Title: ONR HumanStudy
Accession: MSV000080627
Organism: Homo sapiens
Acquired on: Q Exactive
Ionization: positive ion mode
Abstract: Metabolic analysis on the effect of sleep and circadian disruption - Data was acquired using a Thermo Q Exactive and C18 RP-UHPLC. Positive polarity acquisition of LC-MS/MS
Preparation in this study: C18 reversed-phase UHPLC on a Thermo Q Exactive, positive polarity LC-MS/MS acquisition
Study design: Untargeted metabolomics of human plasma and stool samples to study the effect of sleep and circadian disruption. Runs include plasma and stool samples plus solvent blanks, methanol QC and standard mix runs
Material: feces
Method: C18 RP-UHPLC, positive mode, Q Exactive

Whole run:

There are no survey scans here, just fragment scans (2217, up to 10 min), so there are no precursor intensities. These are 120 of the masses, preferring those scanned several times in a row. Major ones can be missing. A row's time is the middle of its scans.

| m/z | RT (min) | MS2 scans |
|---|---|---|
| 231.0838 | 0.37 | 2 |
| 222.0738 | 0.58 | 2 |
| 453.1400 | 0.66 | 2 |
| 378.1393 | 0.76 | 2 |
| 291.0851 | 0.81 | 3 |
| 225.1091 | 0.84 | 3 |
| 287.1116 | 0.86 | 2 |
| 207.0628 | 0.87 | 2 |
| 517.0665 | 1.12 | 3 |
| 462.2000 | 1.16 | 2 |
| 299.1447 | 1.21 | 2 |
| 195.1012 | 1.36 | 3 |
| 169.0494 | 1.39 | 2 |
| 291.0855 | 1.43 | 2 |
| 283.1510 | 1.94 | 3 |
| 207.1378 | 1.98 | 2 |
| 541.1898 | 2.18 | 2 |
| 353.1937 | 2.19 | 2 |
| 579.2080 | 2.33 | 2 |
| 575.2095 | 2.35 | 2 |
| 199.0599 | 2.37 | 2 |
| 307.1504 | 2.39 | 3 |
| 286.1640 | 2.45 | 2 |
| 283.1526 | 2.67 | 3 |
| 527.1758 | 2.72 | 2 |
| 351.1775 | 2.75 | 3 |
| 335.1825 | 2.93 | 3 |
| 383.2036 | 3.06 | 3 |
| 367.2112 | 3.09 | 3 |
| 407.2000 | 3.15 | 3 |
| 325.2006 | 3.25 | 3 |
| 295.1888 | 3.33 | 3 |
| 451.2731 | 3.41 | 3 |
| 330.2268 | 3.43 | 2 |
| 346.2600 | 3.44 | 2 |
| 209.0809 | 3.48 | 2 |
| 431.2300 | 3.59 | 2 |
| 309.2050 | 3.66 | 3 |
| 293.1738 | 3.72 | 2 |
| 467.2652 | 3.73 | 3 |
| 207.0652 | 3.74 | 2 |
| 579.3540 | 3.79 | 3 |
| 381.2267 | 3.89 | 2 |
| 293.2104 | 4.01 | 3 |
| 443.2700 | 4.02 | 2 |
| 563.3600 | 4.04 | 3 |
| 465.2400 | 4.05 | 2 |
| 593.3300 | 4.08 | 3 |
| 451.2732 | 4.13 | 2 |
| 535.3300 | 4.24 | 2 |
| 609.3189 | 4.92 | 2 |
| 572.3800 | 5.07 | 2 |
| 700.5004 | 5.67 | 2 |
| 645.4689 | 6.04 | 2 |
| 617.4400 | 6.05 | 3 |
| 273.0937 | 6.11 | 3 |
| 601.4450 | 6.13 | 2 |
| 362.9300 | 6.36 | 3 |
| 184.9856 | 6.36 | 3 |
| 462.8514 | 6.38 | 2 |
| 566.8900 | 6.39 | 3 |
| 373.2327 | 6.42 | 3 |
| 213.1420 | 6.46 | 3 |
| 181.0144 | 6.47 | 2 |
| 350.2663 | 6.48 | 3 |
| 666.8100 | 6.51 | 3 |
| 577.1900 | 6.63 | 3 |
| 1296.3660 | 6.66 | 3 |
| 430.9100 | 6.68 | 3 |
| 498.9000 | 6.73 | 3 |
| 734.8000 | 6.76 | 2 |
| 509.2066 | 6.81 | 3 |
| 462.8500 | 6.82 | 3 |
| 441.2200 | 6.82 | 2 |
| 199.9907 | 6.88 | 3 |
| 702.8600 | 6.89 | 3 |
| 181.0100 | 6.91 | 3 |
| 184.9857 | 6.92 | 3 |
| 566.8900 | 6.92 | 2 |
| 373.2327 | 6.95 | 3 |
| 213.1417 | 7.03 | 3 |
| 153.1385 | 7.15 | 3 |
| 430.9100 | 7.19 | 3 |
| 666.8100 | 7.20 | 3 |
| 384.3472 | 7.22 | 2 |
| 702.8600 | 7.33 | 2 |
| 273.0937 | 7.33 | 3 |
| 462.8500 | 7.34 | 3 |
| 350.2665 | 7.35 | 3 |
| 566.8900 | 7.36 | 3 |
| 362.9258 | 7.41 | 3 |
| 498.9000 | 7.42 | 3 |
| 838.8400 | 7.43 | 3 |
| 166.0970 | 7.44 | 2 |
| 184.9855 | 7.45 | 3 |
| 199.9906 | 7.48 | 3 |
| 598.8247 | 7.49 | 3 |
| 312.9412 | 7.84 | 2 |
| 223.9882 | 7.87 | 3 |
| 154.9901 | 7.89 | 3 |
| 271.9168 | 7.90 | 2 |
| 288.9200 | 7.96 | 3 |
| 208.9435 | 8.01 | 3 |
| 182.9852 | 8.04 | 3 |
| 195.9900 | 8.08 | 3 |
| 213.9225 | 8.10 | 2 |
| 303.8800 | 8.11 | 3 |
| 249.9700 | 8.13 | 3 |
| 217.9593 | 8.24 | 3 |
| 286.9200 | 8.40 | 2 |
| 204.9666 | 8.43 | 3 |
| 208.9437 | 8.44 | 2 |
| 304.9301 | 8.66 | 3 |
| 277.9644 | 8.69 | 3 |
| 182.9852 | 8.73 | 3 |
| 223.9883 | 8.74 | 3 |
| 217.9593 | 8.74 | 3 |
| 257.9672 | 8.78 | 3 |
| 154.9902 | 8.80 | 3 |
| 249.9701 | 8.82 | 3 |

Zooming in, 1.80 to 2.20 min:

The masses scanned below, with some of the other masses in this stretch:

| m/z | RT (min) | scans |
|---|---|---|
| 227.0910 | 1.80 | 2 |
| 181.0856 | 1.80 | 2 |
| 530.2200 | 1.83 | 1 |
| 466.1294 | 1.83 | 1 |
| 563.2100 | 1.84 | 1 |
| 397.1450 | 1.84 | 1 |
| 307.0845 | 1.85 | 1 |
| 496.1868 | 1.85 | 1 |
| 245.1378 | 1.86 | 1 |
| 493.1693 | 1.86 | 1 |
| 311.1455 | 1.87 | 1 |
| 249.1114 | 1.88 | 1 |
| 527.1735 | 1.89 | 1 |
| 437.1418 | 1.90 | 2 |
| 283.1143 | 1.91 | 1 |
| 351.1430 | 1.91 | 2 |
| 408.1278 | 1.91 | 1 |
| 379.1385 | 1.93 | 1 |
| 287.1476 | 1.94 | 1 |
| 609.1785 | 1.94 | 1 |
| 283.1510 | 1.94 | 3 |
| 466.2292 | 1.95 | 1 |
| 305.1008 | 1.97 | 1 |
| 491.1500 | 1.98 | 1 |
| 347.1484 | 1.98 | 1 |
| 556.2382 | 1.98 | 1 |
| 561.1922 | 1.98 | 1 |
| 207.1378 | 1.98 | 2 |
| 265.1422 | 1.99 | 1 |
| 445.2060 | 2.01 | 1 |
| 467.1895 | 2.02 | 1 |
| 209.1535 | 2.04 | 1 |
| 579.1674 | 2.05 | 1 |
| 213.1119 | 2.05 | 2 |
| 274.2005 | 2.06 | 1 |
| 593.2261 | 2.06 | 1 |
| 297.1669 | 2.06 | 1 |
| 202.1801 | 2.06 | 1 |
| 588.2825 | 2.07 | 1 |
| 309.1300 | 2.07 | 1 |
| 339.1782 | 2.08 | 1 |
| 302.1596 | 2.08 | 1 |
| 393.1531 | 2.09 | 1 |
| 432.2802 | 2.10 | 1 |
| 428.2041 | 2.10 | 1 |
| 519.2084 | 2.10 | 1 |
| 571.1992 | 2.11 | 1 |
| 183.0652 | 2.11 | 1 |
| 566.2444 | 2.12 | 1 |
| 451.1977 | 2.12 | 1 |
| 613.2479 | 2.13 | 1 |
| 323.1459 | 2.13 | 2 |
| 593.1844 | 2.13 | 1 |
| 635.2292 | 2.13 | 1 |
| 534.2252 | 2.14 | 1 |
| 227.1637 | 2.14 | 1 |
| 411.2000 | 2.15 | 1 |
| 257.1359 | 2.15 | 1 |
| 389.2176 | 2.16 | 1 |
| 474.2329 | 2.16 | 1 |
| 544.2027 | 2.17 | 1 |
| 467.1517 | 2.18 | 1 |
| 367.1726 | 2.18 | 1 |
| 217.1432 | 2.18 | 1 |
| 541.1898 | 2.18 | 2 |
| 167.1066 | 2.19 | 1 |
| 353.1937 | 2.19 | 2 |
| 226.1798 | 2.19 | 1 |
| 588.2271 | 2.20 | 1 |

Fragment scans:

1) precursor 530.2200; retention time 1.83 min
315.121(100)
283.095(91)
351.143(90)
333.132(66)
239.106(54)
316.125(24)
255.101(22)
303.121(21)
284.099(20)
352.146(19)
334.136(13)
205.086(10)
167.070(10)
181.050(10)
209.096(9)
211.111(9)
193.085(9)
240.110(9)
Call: Best ion formula, uncertain: C24H36NO12+.
Peak formulas, by exact mass: 167.070: C9H11O3+; 181.050: C9H9O4+; 193.085: C11H13O3+; 205.086: C12H13O3+; 209.096: C15H13O+; 211.111: C15H15O+; 239.106: C16H15O2+; 255.101: C16H15O3+; 283.095: C17H15O4+; 303.121: C17H19O5+; 333.132: C18H21O6+ (loss of C6H15NO6); 351.143: C18H23O7+ (loss of C6H13NO5)

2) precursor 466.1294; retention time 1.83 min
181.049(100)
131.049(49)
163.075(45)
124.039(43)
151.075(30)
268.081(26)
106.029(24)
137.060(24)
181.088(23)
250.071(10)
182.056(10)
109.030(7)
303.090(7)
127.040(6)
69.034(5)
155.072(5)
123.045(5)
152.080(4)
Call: Ion C21H24NO11+, likely [M+H]+ of C21H23NO11; structure open.
Peak formulas, by exact mass: 69.034: C4H5O+; 106.029: C6H4NO+; 109.030: C6H5O2+; 123.045: C7H7O2+; 124.039: C6H6NO2+; 131.049: C9H7O+; 137.060: C8H9O2+; 151.075: C9H11O2+; 163.075: C10H11O2+; 181.049: C9H9O4+; 250.071: C12H12NO5+; 268.081: C12H14NO6+ (loss of C9H10O5)

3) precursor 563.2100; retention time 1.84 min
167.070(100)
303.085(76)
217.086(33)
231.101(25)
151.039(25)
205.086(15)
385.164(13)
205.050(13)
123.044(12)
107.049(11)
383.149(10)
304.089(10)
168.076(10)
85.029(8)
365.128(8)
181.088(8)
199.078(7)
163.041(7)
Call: Best ion formula, uncertain: C28H35O12+.
Peak formulas, by exact mass: 85.029: C4H5O2+; 107.049: C7H7O+; 123.044: C7H7O2+; 151.039: C8H7O3+; 167.070: C9H11O3+; 205.050: C11H9O4+; 205.086: C12H13O3+; 217.086: C13H13O3+; 231.101: C14H15O3+; 303.085: C16H15O6+; 383.149: C22H23O6+ (loss of C6H12O6); 385.164: C22H25O6+ (loss of C6H10O6)

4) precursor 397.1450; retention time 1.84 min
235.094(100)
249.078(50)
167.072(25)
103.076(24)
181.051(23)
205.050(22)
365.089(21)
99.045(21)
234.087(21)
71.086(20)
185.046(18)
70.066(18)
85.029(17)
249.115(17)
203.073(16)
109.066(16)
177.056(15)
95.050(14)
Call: Precursor loses C6H10O5 to 235.094. Fragments with one fitting formula: 109.066 C7H9O+, 85.029 C4H5O2+, 71.086 C5H11+, 70.066 C4H8N+. Often a marker: 70.066 (proline immonium); isomers are possible.

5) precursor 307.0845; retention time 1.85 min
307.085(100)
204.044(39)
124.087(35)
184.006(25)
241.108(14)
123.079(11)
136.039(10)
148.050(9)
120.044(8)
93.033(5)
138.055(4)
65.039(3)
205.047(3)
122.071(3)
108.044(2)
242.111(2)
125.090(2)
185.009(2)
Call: The ion is C13H15N4O3S+.
Peak formulas, by exact mass: 65.039: C5H5+; 93.033: C6H5O+; 108.044: C6H6NO+ (loss of C7H9N3O2S); 120.044: C7H6NO+ (loss of C6H9N3O2S); 122.071: C6H8N3+ (loss of C7H7NO3S); 124.087: C6H10N3+ (loss of C7H5NO3S); 136.039: C7H6NO2+ (loss of C6H9N3OS); 138.055: C7H8NO2+ (loss of C6H7N3OS); 148.050: C7H6N3O+ (loss of C6H9NO2S); 184.006: C7H6NO3S+ (loss of C6H9N3); 204.044: C6H10N3O3S+ (loss of C7H5N); 241.108: C13H13N4O+ (loss of H2O2S); 307.085: C13H15N4O3S+ (precursor)

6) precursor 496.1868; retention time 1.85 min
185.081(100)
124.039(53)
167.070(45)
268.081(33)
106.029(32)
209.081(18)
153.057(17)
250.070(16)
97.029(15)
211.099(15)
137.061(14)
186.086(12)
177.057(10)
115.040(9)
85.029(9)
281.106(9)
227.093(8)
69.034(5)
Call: Fragments with one fitting formula: 97.029 C5H5O2+, 85.029 C4H5O2+.

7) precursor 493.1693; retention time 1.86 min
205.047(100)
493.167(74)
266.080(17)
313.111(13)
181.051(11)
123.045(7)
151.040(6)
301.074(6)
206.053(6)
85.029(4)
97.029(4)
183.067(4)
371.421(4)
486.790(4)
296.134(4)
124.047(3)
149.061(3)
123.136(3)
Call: Ion C22H30NaO11+, likely [M+Na]+ of C22H30O11; structure open. A better scan would help confirm this.
Candidates for C22H30O11 [M+Na]+, with the chance of each: COc1cc(C(O)C(CO)Oc2c(OC)cc(C(O)C(O)CO)cc2OC)cc(OC)c1O (in silico) (0.15); other (0.85)
Peak formulas, by exact mass: 85.029: C4H5O2+; 97.029: C5H5O2+; 123.045: C7H7O2+; 151.040: C8H7O3+; 205.047: C9H10NaO4+; 301.074: C9H17O11+ (loss of C13H13Na); 313.111: C11H21O10+ (loss of C11H9NaO); 493.167: C22H30NaO11+ (precursor)

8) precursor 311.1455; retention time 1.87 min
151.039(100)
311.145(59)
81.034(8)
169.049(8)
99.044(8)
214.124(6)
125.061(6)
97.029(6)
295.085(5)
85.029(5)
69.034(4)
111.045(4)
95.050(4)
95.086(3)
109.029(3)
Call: Ion C14H24NaO6+, likely [M+Na]+ of C14H24O6; structure open.
Peak formulas, by exact mass: 81.034: C5H5O+; 85.029: C4H5O2+; 97.029: C5H5O2+; 99.044: C5H7O2+; 151.039: C8H7O3+; 169.049: C8H9O4+; 311.145: C14H24NaO6+ (precursor)

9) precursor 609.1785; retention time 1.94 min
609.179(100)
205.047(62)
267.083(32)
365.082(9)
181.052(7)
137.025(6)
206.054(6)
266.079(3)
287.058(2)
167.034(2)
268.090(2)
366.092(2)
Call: Ion C26H34NaO15+, likely [M+Na]+ of C26H34O15; structure open.
Candidates for C26H34O15 [M+Na]+, with the chance of each: COc1cc(C(=O)OCC2OC(OC(CO)C(O)c3cc(OC)c(O)c(OC)c3)C(O)C(O)C2O)cc(OC)c1O (0.22); COc1cc(C(=O)OCC2OC(Oc3c(OC)cc(C(O)C(O)CO)cc3OC)C(O)C(O)C2O)cc(OC)c1O (in silico) (0.15); other (0.63)
Peak formulas, by exact mass: 205.047: C9H10NaO4+; 267.083: C11H16NaO6+; 365.082: C15H18NaO9+; 609.179: C26H34NaO15+ (precursor)

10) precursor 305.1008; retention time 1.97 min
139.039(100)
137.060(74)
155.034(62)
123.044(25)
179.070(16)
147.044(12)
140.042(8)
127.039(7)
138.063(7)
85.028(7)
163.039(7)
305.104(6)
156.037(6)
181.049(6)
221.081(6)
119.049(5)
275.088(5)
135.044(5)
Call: The ion is C16H17O6+.
Peak formulas, by exact mass: 85.028: C4H5O2+; 119.049: C8H7O+ (loss of C8H10O5); 123.044: C7H7O2+ (loss of C9H10O4); 127.039: C6H7O3+ (loss of C10H10O3); 135.044: C8H7O2+ (loss of C8H10O4); 137.060: C8H9O2+ (loss of C8H8O4); 139.039: C7H7O3+ (loss of C9H10O3); 147.044: C9H7O2+ (loss of C7H10O4); 155.034: C7H7O4+ (loss of C9H10O2); 163.039: C9H7O3+ (loss of C7H10O3); 179.070: C10H11O3+ (loss of C6H6O3); 181.049: C9H9O4+ (loss of C7H8O2); 221.081: C12H13O4+ (loss of C4H4O2); 305.104: C16H17O6+ (precursor)

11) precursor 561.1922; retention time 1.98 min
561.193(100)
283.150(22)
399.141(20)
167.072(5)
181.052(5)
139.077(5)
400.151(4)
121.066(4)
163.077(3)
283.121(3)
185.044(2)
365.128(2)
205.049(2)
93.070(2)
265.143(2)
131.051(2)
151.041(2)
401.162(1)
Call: Ion C26H34NaO12+, likely [M+Na]+ of C26H34O12; structure open.
Peak formulas, by exact mass: 93.070: C7H9+; 265.143: C15H21O4+; 399.141: C20H24NaO7+ (loss of C6H10O5); 561.193: C26H34NaO12+ (precursor)

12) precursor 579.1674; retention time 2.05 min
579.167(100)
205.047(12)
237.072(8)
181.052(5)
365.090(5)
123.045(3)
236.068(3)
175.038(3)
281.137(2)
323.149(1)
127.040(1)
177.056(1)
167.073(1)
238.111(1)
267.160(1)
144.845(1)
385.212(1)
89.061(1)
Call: Ion C25H32NaO14+, likely [M+Na]+ of C25H32O14; structure open.
Candidates for C25H32O14 [M+Na]+, with the chance of each: COc1cc(C(O)C(O)CO)ccc1OC1OC(COC(=O)c2cc(OC)c(O)c(OC)c2)C(O)C(O)C1O (in silico) (0.15); COc1cc(C(=O)OCC2OC(Oc3c(OC)cc(C(O)CO)cc3OC)C(O)C(O)C2O)cc(OC)c1O (in silico) (0.03); other (0.82)
Peak formulas, by exact mass: 89.061: C4H9O2+; 123.045: C7H7O2+; 127.040: C6H7O3+; 177.056: C10H9O3+; 205.047: C9H10NaO4+; 237.072: C10H14NaO5+; 267.160: C15H23O4+; 365.090: C10H21O14+; 579.167: C25H32NaO14+ (precursor)

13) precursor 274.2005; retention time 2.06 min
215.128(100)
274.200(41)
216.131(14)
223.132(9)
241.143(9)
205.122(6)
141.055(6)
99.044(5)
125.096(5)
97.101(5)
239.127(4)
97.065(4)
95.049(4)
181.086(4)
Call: Ion C14H28NO4+, likely [M]+ of C14H28NO4; structure open.
Candidates for C14H28NO4 [M]+, with the chance of each: 2-(8-carboxyoctanoyloxy)ethyl-trimethylazanium, C[N+](C)(C)CCOC(=O)CCCCCCCC(=O)O (in silico) (0.11); other (0.89)
Peak formulas, by exact mass: 97.065: C6H9O+ (loss of C8H19NO3); 97.101: C7H13+ (loss of C7H15NO4); 99.044: C5H7O2+ (loss of C9H21NO2); 141.055: C7H9O3+; 215.128: C11H19O4+ (loss of C3H9N); 274.200: C14H28NO4+ (precursor)

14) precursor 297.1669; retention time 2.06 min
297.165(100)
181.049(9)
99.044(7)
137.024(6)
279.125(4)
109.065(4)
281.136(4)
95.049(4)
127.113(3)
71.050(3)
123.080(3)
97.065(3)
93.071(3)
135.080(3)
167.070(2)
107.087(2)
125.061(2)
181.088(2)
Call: Best ion formula, uncertain: C14H26NaO5+.
Peak formulas, by exact mass: 71.050: C4H7O+; 93.071: C7H9+; 95.049: C6H7O+; 97.065: C6H9O+; 99.044: C5H7O2+ (loss of C9H19NaO3); 107.087: C8H11+; 109.065: C7H9O+; 125.061: C7H9O2+; 281.136: C13H22NaO5+ (loss of CH4); 297.165: C14H26NaO5+ (precursor)

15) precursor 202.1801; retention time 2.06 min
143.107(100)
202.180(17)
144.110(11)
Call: [M]+ of C11H24NO2; best candidate, uncertain: Hexanoylcholine, CCCCCC(=O)OCC[N+](C)(C)C. Class: Organonitrogen compounds.
Candidates for C11H24NO2 [M]+, with the chance of each: Hexanoylcholine, CCCCCC(=O)OCC[N+](C)(C)C (0.51); other (0.49)
Peak formulas, by exact mass: 143.107: C8H15O2+ (loss of C3H9N); 202.180: C11H24NO2+ (precursor)

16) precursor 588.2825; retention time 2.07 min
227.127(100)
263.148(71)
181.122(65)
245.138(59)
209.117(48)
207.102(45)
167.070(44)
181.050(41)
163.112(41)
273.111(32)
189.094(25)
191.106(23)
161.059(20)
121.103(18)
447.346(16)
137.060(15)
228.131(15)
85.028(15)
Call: The ion is C24H46NO15+.
Peak formulas, by exact mass: 85.028: C4H5O2+; 137.060: C8H9O2+; 161.059: C10H9O2+; 163.112: C11H15O+; 167.070: C9H11O3+; 181.050: C9H9O4+; 181.122: C11H17O2+; 191.106: C12H15O2+; 207.102: C12H15O3+; 209.117: C12H17O3+; 227.127: C12H19O4+; 245.138: C12H21O5+; 263.148: C12H23O6+; 273.111: C16H17O4+

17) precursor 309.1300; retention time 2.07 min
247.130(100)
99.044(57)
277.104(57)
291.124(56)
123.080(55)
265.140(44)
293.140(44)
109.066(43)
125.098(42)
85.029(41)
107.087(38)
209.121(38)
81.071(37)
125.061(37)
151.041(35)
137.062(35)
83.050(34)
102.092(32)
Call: Precursor loses CH4O to 277.104, CO2 to 265.140. Fragments with one fitting formula: 109.066 C7H9O+, 107.087 C8H11+, 102.092 C5H12NO+, 85.029 C4H5O2+, 81.071 C6H9+.

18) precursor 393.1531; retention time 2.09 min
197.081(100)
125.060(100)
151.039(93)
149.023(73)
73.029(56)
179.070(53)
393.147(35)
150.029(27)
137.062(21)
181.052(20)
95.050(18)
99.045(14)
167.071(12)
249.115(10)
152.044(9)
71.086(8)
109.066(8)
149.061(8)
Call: The ion is C20H25O8+.
Peak formulas, by exact mass: 71.086: C5H11+; 73.029: C3H5O2+; 95.050: C6H7O+; 99.045: C5H7O2+; 109.066: C7H9O+; 125.060: C7H9O2+; 149.023: C8H5O3+; 151.039: C8H7O3+; 167.071: C9H11O3+; 179.070: C10H11O3+; 197.081: C10H13O4+ (loss of C10H12O4)

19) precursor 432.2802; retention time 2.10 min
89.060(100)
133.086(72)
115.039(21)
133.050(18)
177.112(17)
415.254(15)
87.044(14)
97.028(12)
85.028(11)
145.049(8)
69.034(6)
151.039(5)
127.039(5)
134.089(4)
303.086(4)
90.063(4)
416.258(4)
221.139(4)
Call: Likely Nonaethylene glycol, OCCOCCOCCOCCOCCOCCOCCOCCOCCO (C18H38O10, [M+NH4]+).
Candidates for C18H38O10 [M+NH4]+, with the chance of each: Nonaethylene glycol, OCCOCCOCCOCCOCCOCCOCCOCCOCCO (0.84); other (0.16)
Peak formulas, by exact mass: 69.034: C4H5O+; 85.028: C4H5O2+; 87.044: C4H7O2+; 89.060: C4H9O2+ (piece *CCOCCO); 97.028: C5H5O2+; 115.039: C5H7O3+; 127.039: C6H7O3+; 133.050: C5H9O4+; 133.086: C6H13O3+ (piece *CCOCCOCCO); 145.049: C6H9O4+; 151.039: C8H7O3+; 177.112: C8H17O4+ (piece *CCOCCOCCOCCO); 415.254: C18H39O10+ (loss of NH3)

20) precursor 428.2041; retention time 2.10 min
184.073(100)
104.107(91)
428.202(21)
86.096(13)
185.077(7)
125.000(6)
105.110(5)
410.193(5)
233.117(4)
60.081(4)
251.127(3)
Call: Probably LPC 9:1;O2, C17H34NO9P, as [M+H]+.
Peak formulas, by exact mass: 60.081: C3H10N+; 86.096: C5H12N+; 104.107: C5H14NO+; 125.000: C2H6O4P+; 184.073: C5H15NO4P+; 233.117: C14H17O3+; 410.193: C17H33NO8P+ (loss of H2O); 428.202: C17H35NO9P+ (precursor)

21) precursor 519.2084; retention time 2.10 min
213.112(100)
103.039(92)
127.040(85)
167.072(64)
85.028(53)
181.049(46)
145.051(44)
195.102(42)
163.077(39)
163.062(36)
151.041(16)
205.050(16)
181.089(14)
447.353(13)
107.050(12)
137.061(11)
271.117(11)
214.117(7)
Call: Ion C23H35O13+, likely [M+H]+ of C23H34O13; structure open.
Peak formulas, by exact mass: 85.028: C4H5O2+; 103.039: C4H7O3+; 107.050: C7H7O+; 137.061: C8H9O2+; 181.049: C9H9O4+; 195.102: C11H15O3+; 205.050: C11H9O4+; 213.112: C11H17O4+; 271.117: C13H19O6+

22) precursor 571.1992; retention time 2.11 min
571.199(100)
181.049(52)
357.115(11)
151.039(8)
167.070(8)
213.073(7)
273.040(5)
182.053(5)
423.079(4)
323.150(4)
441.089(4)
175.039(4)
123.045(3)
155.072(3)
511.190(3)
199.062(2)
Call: Ion C24H36NaO14+, likely [M+Na]+ of C24H36O14; structure open. Another ion of the same compound would help confirm this.
Peak formulas, by exact mass: 123.045: C7H7O2+; 151.039: C8H7O3+; 167.070: C9H11O3+; 175.039: C10H7O3+; 181.049: C9H9O4+; 213.073: C8H14NaO5+; 273.040: C14H9O6+; 323.150: C17H23O6+; 423.079: C15H19O14+ (loss of C9H17Na); 571.199: C24H36NaO14+ (precursor)

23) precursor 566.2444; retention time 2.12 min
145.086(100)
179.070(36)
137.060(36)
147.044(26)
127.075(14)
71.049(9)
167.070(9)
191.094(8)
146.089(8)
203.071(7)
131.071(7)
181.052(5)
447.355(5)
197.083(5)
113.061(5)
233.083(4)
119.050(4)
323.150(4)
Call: Appears at about the same time as scan 22, and the two masses fit one molecule, C24H36O14, as [M+Na]+ there and [M+NH4]+ here. So this ion is probably C24H40NO14+.
Peak formulas, by exact mass: 71.049: C4H7O+; 113.061: C6H9O2+; 119.050: C8H7O+; 127.075: C7H11O2+; 131.071: C6H11O3+; 137.060: C8H9O2+; 145.086: C7H13O3+; 147.044: C9H7O2+; 167.070: C9H11O3+; 179.070: C10H11O3+; 203.071: C12H11O3+; 323.150: C17H23O6+

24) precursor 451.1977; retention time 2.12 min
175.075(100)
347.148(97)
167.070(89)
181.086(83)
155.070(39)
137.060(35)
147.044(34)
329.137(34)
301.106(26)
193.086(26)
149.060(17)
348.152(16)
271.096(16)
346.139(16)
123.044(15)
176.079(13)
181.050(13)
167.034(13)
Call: Ion C23H31O9+, likely [M+H]+ of C23H30O9; structure open.
Peak formulas, by exact mass: 123.044: C7H7O2+; 137.060: C8H9O2+; 147.044: C9H7O2+; 149.060: C9H9O2+; 155.070: C8H11O3+; 167.034: C8H7O4+; 167.070: C9H11O3+; 175.075: C11H11O2+; 181.050: C9H9O4+; 181.086: C10H13O3+; 193.086: C11H13O3+; 271.096: C16H15O4+ (loss of C7H16O5); 301.106: C17H17O5+ (loss of C6H14O4); 329.137: C19H21O5+ (loss of C4H10O4); 347.148: C19H23O6+ (loss of C4H8O3)

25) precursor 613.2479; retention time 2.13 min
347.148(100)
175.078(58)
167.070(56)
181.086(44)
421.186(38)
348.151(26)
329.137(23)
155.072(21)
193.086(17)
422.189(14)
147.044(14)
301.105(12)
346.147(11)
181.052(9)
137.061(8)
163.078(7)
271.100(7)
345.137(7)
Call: Ion C29H41O14+, likely [M+H]+ of C29H40O14; structure open.
Peak formulas, by exact mass: 147.044: C9H7O2+; 167.070: C9H11O3+; 181.086: C10H13O3+; 193.086: C11H13O3+; 271.100: C9H19O9+; 301.105: C17H17O5+; 329.137: C19H21O5+; 345.137: C12H25O11+; 347.148: C19H23O6+; 421.186: C22H29O8+ (loss of C7H12O6)

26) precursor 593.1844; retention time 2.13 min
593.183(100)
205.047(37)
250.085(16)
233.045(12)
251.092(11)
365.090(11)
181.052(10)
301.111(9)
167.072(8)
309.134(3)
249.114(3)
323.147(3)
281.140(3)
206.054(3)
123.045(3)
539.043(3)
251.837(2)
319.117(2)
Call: Elutes with scan 22, and the two masses fit one molecule, C24H36O14, as [M+Na]+ there and [M+2Na-H]+ here. From this scan alone: Ion C26H34NaO14+, likely [M+Na]+ of C26H34O14; structure open. A better scan would help confirm this.
Peak formulas, by exact mass: 123.045: C7H7O2+; 205.047: C9H10NaO4+; 233.045: C12H9O5+; 251.092: C13H15O5+; 281.140: C15H21O5+; 301.111: C10H21O10+; 309.134: C16H21O6+; 365.090: C10H21O14+; 593.183: C26H34NaO14+ (precursor)

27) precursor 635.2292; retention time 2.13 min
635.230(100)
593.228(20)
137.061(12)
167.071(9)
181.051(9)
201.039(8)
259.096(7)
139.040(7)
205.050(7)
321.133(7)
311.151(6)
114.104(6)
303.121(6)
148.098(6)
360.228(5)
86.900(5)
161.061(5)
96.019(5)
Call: Comes out with scan 25, and together they fit one molecule, C29H40O14, as [M+H]+ there and [M+Na]+ here. The ion is then C29H40NaO14+.
Peak formulas, by exact mass: 137.061: C8H9O2+; 139.040: C7H7O3+; 161.061: C10H9O2+; 167.071: C9H11O3+; 201.039: C8H9O6+; 205.050: C11H9O4+; 259.096: C15H15O4+; 311.151: C16H23O6+; 635.230: C29H40NaO14+ (precursor)

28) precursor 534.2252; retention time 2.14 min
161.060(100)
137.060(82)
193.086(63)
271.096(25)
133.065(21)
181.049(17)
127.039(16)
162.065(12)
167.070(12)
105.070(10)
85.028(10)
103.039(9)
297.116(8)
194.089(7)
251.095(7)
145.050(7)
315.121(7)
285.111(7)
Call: Fragments with one fitting formula: 105.070 C8H9+, 103.039 C4H7O3+, 85.028 C4H5O2+.

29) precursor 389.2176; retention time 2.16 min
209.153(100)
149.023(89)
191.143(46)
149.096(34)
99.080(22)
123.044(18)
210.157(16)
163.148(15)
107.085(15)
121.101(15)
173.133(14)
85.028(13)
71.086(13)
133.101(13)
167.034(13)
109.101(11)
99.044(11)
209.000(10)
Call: Ion C19H33O8+, likely [M+H]+ of C19H32O8; structure open.
Peak formulas, by exact mass: 71.086: C5H11+; 85.028: C4H5O2+; 99.044: C5H7O2+; 99.080: C6H11O+; 107.085: C8H11+; 109.101: C8H13+; 121.101: C9H13+; 123.044: C7H7O2+; 133.101: C10H13+; 149.023: C8H5O3+; 149.096: C10H13O+; 163.148: C12H19+; 167.034: C8H7O4+; 173.133: C13H17+; 191.143: C13H19O+ (loss of C6H14O7); 209.153: C13H21O2+ (loss of C6H12O6)

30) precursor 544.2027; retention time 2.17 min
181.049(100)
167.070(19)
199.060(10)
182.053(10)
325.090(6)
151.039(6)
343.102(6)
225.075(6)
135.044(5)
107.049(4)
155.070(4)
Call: Ion C24H34NO13+, likely [M+NH4]+ of C24H30O13; structure open.
Candidates for C24H30O13 [M+NH4]+, with the chance of each: COc1cc(C(=O)OCC2OC(Oc3c(OC)cc(CO)cc3OC)C(O)C(O)C2O)cc(OC)c1O (in silico) (0.18); COc1cc(COC2OC(COC(=O)c3cc(OC)c(O)c(OC)c3)C(O)C(O)C2O)cc(OC)c1O (in silico) (0.03); other (0.79)
Peak formulas, by exact mass: 107.049: C7H7O+; 135.044: C8H7O2+; 151.039: C8H7O3+; 155.070: C8H11O3+; 167.070: C9H11O3+; 181.049: C9H9O4+; 199.060: C9H11O5+; 225.075: C11H13O5+; 325.090: C15H17O8+; 343.102: C15H19O9+

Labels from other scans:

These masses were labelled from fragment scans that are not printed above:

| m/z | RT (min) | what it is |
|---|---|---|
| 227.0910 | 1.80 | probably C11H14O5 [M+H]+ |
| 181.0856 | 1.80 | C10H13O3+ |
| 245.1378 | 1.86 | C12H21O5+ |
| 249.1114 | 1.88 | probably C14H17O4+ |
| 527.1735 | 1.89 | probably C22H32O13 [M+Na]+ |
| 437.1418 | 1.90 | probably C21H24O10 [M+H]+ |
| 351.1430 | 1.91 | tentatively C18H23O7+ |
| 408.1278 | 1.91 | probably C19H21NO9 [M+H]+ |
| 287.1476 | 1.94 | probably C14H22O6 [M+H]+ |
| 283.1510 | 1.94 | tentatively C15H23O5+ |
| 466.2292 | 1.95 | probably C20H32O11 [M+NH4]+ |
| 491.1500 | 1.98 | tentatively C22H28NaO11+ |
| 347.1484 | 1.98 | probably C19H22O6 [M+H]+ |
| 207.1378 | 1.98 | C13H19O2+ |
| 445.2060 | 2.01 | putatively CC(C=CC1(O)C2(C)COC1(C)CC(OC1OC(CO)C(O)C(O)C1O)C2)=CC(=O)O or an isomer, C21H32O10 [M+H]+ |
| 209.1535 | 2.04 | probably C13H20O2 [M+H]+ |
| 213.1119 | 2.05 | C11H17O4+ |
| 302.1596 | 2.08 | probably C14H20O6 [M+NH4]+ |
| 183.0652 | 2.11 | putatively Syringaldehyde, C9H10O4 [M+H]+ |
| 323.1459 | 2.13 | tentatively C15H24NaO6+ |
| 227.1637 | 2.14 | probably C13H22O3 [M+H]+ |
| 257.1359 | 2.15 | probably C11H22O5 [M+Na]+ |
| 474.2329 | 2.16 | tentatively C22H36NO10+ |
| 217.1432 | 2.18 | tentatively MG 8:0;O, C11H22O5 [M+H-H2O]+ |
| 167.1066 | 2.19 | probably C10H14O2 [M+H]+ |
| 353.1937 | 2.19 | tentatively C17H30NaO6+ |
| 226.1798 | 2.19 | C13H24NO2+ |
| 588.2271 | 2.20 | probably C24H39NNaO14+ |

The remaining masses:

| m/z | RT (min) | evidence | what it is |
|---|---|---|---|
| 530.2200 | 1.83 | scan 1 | tentatively C24H36NO12+ |
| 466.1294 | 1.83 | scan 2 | probably C21H23NO11 [M+H]+ |
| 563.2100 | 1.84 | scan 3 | tentatively C28H35O12+ |
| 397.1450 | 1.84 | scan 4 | unassigned |
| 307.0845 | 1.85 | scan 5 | C13H15N4O3S+ |
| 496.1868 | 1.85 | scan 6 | unassigned |
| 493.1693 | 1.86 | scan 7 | probably C22H30O11 [M+Na]+ |
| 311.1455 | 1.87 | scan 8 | probably C14H24O6 [M+Na]+ |
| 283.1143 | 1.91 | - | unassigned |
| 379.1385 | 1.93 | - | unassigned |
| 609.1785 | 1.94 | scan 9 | probably C26H34O15 [M+Na]+ |
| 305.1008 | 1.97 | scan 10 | C16H17O6+ |
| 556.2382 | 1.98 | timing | probably [M+NH4]+ of the molecule that gives 561.1922 (C26H34O12) |
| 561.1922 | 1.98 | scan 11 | probably C26H34O12 [M+Na]+ |
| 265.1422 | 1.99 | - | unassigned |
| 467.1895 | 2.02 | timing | probably [M+Na]+ of the molecule that gives 445.2060 (C21H32O10) |
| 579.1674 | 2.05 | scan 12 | probably C25H32O14 [M+Na]+ |
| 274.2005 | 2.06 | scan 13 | probably C14H28NO4 [M]+ |
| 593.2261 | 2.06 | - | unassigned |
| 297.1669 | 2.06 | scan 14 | tentatively C14H26NaO5+ |
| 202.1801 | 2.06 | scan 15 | tentatively Hexanoylcholine, C11H24NO2 [M]+ |
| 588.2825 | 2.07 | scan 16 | C24H46NO15+ |
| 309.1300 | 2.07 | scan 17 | unassigned |
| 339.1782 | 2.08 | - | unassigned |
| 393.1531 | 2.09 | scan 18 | C20H25O8+ |
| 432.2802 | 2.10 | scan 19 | likely Nonaethylene glycol, C18H38O10 [M+NH4]+, usually a lab contaminant |
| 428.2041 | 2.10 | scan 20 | likely LPC 9:1;O2, C17H34NO9P [M+H]+ |
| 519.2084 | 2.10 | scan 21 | probably C23H34O13 [M+H]+ |
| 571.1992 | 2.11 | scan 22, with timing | probably [M+Na]+ of the molecule that gives 566.2444 (C24H36O14) |
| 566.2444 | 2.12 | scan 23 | probably C24H36O14 [M+NH4]+ |
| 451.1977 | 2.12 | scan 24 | probably C23H30O9 [M+H]+ |
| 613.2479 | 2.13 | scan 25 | probably C29H40O14 [M+H]+ |
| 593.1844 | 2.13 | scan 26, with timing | probably C26H34O14 [M+Na]+, though it may just be [M+2Na-H]+ of the molecule that gives 566.2444 (C24H36O14) |
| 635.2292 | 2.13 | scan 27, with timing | probably [M+Na]+ of the molecule that gives 613.2479 (C29H40O14) |
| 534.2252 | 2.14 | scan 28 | unassigned |
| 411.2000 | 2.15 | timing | probably [M+Na]+ of the molecule that gives 389.2176 (C19H32O8) |
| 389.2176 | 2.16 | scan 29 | probably C19H32O8 [M+H]+ |
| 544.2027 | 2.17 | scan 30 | probably C24H30O13 [M+NH4]+ |
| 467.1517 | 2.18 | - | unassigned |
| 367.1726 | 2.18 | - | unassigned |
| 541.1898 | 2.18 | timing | probably [M+Na]+ of the molecule that gives 519.2084 (C23H34O13) |

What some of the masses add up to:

- At 1.98 min, 2 masses probably come from one molecule, C26H34O12: 561.1922 [M+Na]+ and 556.2382 [M+NH4]+.
- At 2.01 min, 2 masses probably come from one molecule, putatively CC(C=CC1(O)C2(C)COC1(C)CC(OC1OC(CO)C(O)C(O)C1O)C2)=CC(=O)O or an isomer (C21H32O10): 445.2060 [M+H]+ and 467.1895 [M+Na]+.
- At 2.10 min, 2 masses probably come from one molecule, C23H34O13: 519.2084 [M+H]+ and 541.1898 [M+Na]+.
- At 2.12 min, 2 masses probably come from one molecule, C24H36O14: 566.2444 [M+NH4]+ and 571.1992 [M+Na]+.
- At 2.13 min, 2 masses probably come from one molecule, C29H40O14: 613.2479 [M+H]+ and 635.2292 [M+Na]+.
- At 2.16 min, 2 masses probably come from one molecule, C19H32O8: 389.2176 [M+H]+ and 411.2000 [M+Na]+.